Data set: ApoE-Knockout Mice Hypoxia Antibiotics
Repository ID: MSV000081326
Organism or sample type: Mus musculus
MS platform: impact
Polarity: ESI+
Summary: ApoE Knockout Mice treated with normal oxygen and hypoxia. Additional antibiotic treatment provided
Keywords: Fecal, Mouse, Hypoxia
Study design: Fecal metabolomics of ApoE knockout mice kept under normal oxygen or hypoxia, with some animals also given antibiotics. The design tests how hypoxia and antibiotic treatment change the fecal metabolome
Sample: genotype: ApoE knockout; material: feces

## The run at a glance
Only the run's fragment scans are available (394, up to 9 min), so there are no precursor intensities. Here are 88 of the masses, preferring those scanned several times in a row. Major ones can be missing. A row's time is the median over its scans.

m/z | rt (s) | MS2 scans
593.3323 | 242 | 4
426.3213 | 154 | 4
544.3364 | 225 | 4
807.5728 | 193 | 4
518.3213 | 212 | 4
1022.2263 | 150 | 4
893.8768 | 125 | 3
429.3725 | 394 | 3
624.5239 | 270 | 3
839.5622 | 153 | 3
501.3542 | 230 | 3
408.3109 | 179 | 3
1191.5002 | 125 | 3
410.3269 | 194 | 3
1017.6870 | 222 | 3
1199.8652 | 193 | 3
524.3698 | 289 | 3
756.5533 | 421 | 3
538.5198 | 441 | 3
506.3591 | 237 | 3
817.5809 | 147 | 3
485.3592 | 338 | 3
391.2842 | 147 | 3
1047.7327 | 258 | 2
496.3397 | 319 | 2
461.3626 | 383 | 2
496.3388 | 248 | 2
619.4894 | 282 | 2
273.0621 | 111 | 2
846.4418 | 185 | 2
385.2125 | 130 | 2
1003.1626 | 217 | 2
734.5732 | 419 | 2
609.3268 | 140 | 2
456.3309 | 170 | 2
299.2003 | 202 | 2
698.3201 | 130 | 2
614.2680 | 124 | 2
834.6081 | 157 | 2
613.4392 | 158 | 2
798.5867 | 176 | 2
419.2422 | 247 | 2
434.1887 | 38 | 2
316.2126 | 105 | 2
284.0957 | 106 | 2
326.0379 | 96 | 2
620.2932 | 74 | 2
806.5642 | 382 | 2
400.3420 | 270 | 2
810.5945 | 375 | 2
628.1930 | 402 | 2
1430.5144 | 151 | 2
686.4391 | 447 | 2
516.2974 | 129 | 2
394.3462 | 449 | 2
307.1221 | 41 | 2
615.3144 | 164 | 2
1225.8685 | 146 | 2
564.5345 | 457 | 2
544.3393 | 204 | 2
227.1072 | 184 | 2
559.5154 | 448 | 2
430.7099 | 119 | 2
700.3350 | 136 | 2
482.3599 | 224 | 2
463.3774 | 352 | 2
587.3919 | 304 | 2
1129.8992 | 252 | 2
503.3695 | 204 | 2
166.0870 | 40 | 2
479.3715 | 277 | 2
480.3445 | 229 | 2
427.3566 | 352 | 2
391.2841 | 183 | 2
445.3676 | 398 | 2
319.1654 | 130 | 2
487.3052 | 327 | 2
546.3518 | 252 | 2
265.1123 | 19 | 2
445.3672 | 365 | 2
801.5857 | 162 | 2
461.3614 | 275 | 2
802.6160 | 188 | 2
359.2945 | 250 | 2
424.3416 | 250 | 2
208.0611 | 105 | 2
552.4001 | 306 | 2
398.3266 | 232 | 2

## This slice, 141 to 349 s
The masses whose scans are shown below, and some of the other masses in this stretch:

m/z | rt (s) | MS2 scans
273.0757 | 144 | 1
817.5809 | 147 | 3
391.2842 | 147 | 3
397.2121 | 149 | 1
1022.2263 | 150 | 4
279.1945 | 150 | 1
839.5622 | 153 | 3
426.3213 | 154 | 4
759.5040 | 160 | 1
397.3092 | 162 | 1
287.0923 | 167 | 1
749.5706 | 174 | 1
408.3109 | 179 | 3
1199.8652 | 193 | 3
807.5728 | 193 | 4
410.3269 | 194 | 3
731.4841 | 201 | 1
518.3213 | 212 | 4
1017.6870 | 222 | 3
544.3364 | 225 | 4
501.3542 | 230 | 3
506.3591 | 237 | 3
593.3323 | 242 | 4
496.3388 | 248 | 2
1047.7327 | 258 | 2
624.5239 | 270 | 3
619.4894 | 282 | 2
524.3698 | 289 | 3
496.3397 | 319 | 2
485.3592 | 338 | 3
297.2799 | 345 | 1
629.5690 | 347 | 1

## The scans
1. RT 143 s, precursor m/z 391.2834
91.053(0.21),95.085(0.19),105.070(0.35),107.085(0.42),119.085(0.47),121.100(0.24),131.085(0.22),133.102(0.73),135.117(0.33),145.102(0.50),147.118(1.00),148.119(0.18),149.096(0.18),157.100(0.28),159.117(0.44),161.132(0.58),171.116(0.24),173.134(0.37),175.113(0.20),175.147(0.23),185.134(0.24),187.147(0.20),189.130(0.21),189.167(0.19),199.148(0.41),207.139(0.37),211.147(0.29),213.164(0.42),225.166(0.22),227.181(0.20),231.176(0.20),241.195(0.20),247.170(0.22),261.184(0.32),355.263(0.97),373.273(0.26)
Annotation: C24H39O4+; most likely C24H38O4 as [M+H]+. No structure assigned. Class: Steroids and steroid derivatives.
Chance of each structure:
- CC(CCC(=O)O)C1CCC2C3CC(=O)C4CC(O)CCC4(C)C3CCC12C as [M+H]+ 16%
- 3beta,7beta-Dihydroxychol-5-en-24-oic Acid, CC(CCC(=O)O)C1CCC2C3C(O)C=C4CC(O)CCC4(C)C3CCC12C as [M+H]+ 6%
- Muricholic acid, CC(CCC(=O)O)C1CCC2C3C(O)C(O)C4CC(O)CCC4(C)C3CCC12C as [M+H-H2O]+ 4%
- 12alpha-hydroxy-3-oxo-5beta-cholan-24-oate, CC(CCC(=O)O)C1CCC2C3CCC4CC(=O)CCC4(C)C3CC(O)C12C as [M+H]+ 4%
- not listed 70%
Peak assignments:
- 95.085 = C7H11+
- 105.070 = C8H9+
- 107.085 = C8H11+
- 119.085 = C9H11+
- 131.085 = C10H11+
- 133.102 = C10H13+
- 135.117 = C10H15+
- 145.102 = C11H13+
- 147.118 = C11H15+
- 149.096 = C10H13O+
- 159.117 = C12H15+
- 161.132 = C12H17+
- 199.148 = C15H19+ (C9H20O4 lost)
- 207.139 = C13H19O2+ (C11H20O2 lost)
- 211.147 = C16H19+
- 213.164 = C16H21+ (C8H18O4 lost)
- 231.176 = C16H23O+ (C8H16O3 lost)
- 241.195 = C18H25+ (C6H14O4 lost)
- 247.170 = C16H23O2+ (C8H16O2 lost)
- 261.184 = C17H25O2+ (C7H14O2 lost)
- 355.263 = C24H35O2+ (2 H2O lost)
- 373.273 = C24H37O3+ (H2O lost)

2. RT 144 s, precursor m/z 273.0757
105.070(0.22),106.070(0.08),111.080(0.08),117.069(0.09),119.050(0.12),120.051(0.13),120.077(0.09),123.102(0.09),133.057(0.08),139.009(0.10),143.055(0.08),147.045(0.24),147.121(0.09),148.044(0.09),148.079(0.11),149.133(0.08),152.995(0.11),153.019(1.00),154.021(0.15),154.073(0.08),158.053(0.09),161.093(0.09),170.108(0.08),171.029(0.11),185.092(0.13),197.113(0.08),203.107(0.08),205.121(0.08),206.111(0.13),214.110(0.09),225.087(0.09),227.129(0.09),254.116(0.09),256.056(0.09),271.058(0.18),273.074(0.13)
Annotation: [M+H]+ of C15H12O5; a weak lead is naringenin, O=C1CC(c2ccc(O)cc2)Oc2cc(O)cc(O)c21 or something close to it.
Chance of each structure for C15H12O5 [M+H]+:
- naringenin, O=C1CC(c2ccc(O)cc2)Oc2cc(O)cc(O)c21 23%
- Naringenin chalcone, O=C(C=Cc1ccc(O)cc1)c1c(O)cc(O)cc1O 9%
- not listed 68%
Peak assignments:
- 105.070 = C8H9+ (C7H4O5 lost)
- 117.069 = C9H9+ (C6H4O5 lost)
- 119.050 = C8H7O+ (C7H6O4 lost)
- 147.045 = C9H7O2+ (C6H6O3 lost)
- 153.019 = C7H5O4+ (C8H8O lost)
- 171.029 = C7H7O5+ (C8H6 lost)
- 273.074 = precursor

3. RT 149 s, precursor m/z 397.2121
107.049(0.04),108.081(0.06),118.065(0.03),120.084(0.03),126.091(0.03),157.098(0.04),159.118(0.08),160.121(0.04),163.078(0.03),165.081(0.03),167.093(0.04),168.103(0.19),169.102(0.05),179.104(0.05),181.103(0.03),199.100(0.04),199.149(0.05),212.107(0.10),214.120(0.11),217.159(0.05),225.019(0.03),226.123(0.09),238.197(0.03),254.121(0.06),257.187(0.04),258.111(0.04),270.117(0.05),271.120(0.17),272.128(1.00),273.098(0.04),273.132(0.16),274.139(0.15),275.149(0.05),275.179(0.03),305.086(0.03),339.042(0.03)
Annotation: C23H29N2O4+; most likely C23H28N2O4 as [M+H]+. No structure assigned.
Peak assignments:
- 108.081 = C7H10N+
- 159.118 = C12H15+
- 168.103 = C9H14NO2+
- 169.102 = C13H13+
- 179.104 = C6H15N2O4+
- 199.149 = C15H19+ (C8H10N2O4 lost)
- 212.107 = C14H14NO+ (C9H15NO3 lost)
- 217.159 = C15H21O+ (C8H8N2O3 lost)
- 226.123 = C15H16NO+ (C8H13NO3 lost)
- 271.120 = C16H17NO3+•
- 272.128 = C16H18NO3+ (C7H11NO lost)

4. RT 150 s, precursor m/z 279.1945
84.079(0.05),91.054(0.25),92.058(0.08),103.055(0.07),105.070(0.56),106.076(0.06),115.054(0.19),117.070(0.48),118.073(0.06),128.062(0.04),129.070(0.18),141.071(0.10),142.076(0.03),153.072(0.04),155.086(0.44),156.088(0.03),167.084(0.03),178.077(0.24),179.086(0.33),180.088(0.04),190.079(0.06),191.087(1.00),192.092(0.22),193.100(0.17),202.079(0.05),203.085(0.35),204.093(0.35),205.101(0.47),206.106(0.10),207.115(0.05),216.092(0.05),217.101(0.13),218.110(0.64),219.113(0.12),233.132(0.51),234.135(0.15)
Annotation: Fragments with one fitting formula: 117.070 C9H9+, 105.070 C8H9+, 103.055 C8H7+, 91.054 C7H7+. Often a marker: 91.054 (benzyl or tropylium); isomers are possible. Formula: undetermined. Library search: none.

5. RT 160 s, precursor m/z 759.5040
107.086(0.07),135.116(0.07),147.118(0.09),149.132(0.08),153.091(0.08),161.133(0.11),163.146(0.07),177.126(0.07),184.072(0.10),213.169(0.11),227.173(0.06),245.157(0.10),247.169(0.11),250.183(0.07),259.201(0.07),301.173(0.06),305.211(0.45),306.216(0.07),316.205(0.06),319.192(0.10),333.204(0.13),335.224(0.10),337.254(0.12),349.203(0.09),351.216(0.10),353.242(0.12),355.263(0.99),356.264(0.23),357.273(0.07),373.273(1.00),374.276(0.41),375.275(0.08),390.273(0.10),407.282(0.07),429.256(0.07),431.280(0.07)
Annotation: Fragments with one fitting formula: 161.133 C12H17+, 149.132 C11H17+, 135.116 C10H15+, 107.086 C8H11+. Formula: undetermined. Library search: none.

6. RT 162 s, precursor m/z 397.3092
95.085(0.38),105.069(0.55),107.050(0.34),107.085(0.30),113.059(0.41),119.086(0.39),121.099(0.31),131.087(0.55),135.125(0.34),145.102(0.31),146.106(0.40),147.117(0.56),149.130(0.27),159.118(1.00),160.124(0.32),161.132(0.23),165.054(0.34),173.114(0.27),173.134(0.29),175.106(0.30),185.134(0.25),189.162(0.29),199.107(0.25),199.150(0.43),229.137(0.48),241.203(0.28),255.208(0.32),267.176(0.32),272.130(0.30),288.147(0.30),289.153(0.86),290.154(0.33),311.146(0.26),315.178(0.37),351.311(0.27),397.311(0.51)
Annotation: Tentative composition C27H41O2+. Much of the strong signal is not assigned to this ion.

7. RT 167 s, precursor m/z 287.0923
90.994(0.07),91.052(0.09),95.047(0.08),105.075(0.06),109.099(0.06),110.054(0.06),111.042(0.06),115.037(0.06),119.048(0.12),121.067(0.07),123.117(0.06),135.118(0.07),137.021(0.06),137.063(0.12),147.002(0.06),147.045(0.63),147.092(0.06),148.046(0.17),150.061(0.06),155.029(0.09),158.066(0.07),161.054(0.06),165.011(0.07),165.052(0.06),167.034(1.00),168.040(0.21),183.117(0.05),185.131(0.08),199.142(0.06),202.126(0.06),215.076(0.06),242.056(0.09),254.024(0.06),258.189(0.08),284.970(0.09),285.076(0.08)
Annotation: Tentative composition C16H15O5+. Class: Flavonoids.
Chance of each structure for C16H14O5 [M+H]+:
- Sakuranetin, COc1cc(O)c2c(c1)OC(c1ccc(O)cc1)CC2=O 19%
- Helichrysetin, COc1cc(O)cc(O)c1C(=O)C=Cc1ccc(O)cc1 4%
- COc1cc(O)cc2c1C(=O)CC(c1ccc(O)cc1)O2 3%
- Poriol, Cc1c(O)cc2c(c1O)C(=O)CC(c1ccc(O)cc1)O2 3%
- not listed 71%
Peak assignments:
- 147.045 = C9H7O2+ (C7H8O3 lost)
- 167.034 = C8H7O4+ (C8H8O lost)

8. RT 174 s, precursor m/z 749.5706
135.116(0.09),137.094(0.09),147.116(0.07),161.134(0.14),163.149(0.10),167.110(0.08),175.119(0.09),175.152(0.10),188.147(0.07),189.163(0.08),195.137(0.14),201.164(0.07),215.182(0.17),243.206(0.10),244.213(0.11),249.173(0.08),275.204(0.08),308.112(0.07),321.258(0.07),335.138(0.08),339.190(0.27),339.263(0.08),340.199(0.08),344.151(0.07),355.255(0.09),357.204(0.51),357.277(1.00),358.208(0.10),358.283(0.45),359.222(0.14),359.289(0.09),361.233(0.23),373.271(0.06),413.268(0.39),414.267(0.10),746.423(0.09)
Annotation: Tentative composition C48H77O6+. This scan alone may not settle the call.

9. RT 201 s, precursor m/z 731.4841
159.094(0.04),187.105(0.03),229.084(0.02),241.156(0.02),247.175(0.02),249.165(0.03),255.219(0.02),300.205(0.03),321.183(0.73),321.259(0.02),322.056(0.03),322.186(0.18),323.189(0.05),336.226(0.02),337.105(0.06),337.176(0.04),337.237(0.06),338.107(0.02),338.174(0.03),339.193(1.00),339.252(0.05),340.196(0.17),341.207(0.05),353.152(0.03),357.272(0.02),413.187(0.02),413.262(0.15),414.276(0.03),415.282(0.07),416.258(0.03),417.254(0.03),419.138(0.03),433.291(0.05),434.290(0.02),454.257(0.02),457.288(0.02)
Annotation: Ranked ion formulas (unconfirmed): C41H67N2O9+ 0.10. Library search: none.

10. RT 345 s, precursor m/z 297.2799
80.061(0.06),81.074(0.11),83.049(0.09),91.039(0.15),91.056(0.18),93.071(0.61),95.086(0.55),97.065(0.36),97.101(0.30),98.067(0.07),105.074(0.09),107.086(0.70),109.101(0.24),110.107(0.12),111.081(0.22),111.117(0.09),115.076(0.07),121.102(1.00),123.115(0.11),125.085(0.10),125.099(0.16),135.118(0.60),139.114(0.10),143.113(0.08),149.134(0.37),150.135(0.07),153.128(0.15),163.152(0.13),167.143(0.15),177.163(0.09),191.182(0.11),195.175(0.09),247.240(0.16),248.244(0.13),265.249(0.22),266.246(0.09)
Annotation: C19H37O2+; most likely C19H36O2 as [M+H]+. No structure assigned. Class: Fatty Acyls.
Peak assignments:
- 83.049 = C5H7O+
- 93.071 = C7H9+
- 95.086 = C7H11+
- 97.065 = C6H9O+
- 97.101 = C7H13+
- 107.086 = C8H11+
- 109.101 = C8H13+ (C11H24O2 lost)
- 111.081 = C7H11O+ (C12H26O lost)
- 111.117 = C8H15+ (C11H22O2 lost)
- 115.076 = C6H11O2+ (C13H26 lost)
- 121.102 = C9H13+
- 153.128 = C10H17O+ (C9H20O lost)
- 167.143 = C11H19O+ (C8H18O lost)
- 195.175 = C13H23O+ (C6H14O lost)

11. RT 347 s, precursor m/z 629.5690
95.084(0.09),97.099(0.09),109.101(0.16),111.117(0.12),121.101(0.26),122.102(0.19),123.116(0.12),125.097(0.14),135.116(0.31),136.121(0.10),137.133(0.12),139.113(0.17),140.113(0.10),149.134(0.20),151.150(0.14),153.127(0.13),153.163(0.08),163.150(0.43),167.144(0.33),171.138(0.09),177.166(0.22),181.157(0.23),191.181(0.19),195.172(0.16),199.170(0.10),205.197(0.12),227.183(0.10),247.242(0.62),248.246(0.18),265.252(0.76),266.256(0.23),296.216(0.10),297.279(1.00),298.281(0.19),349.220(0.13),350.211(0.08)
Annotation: Tentative composition C38H77O6+. This ion alone may not settle the call.
Peak assignments:
- 109.101 = C8H13+
- 111.117 = C8H15+
- 121.101 = C9H13+
- 123.116 = C9H15+
- 125.097 = C8H13O+
- 135.116 = C10H15+
- 137.133 = C10H17+
- 139.113 = C9H15O+
- 153.127 = C10H17O+
- 167.144 = C11H19O+
- 171.138 = C10H19O2+
- 199.170 = C12H23O2+
- 247.242 = C18H31+
- 265.252 = C18H33O+
- 297.279 = C19H37O2+

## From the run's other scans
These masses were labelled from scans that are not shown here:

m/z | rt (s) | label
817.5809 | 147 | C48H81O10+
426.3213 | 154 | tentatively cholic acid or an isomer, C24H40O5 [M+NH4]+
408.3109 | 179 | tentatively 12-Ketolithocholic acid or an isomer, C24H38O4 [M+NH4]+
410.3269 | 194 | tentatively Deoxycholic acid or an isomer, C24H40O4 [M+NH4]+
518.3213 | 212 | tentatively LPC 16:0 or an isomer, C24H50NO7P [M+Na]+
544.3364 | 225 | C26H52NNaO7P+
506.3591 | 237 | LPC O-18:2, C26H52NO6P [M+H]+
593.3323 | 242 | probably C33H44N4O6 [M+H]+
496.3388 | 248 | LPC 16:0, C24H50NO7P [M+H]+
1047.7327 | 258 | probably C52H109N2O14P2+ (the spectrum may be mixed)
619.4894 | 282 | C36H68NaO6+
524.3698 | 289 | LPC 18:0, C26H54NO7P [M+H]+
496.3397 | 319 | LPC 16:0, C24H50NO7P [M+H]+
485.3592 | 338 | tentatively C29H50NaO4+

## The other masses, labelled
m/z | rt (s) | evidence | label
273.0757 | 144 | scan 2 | tentatively naringenin or an isomer, C15H12O5 [M+H]+
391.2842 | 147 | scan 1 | probably C24H38O4 [M+H]+
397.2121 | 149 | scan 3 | probably C23H28N2O4 [M+H]+
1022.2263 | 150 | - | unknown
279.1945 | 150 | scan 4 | unknown
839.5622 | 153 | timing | probably [2M+Na]+ of the molecule that gives 426.3213 (tentatively cholic acid or an isomer)
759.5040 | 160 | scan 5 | unknown
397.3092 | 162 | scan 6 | tentatively C27H41O2+ (the spectrum may be mixed)
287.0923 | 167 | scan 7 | tentatively C16H15O5+
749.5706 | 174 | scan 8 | tentatively C48H77O6+
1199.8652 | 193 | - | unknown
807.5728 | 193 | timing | probably [2M+Na]+ of the molecule that gives 410.3269 (tentatively Deoxycholic acid or an isomer)
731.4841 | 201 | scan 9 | unknown
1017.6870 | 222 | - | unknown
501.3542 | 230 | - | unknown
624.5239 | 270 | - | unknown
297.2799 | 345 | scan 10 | probably C19H36O2 [M+H]+
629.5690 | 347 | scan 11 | tentatively C38H77O6+

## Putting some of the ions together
- At 154 s, 2 masses probably come from one molecule, tentatively cholic acid or an isomer (C24H40O5): 426.3213 [M+NH4]+ and 839.5622 [2M+Na]+.
- At 194 s, 2 masses probably come from one molecule, tentatively Deoxycholic acid or an isomer (C24H40O4): 410.3269 [M+NH4]+ and 807.5728 [2M+Na]+.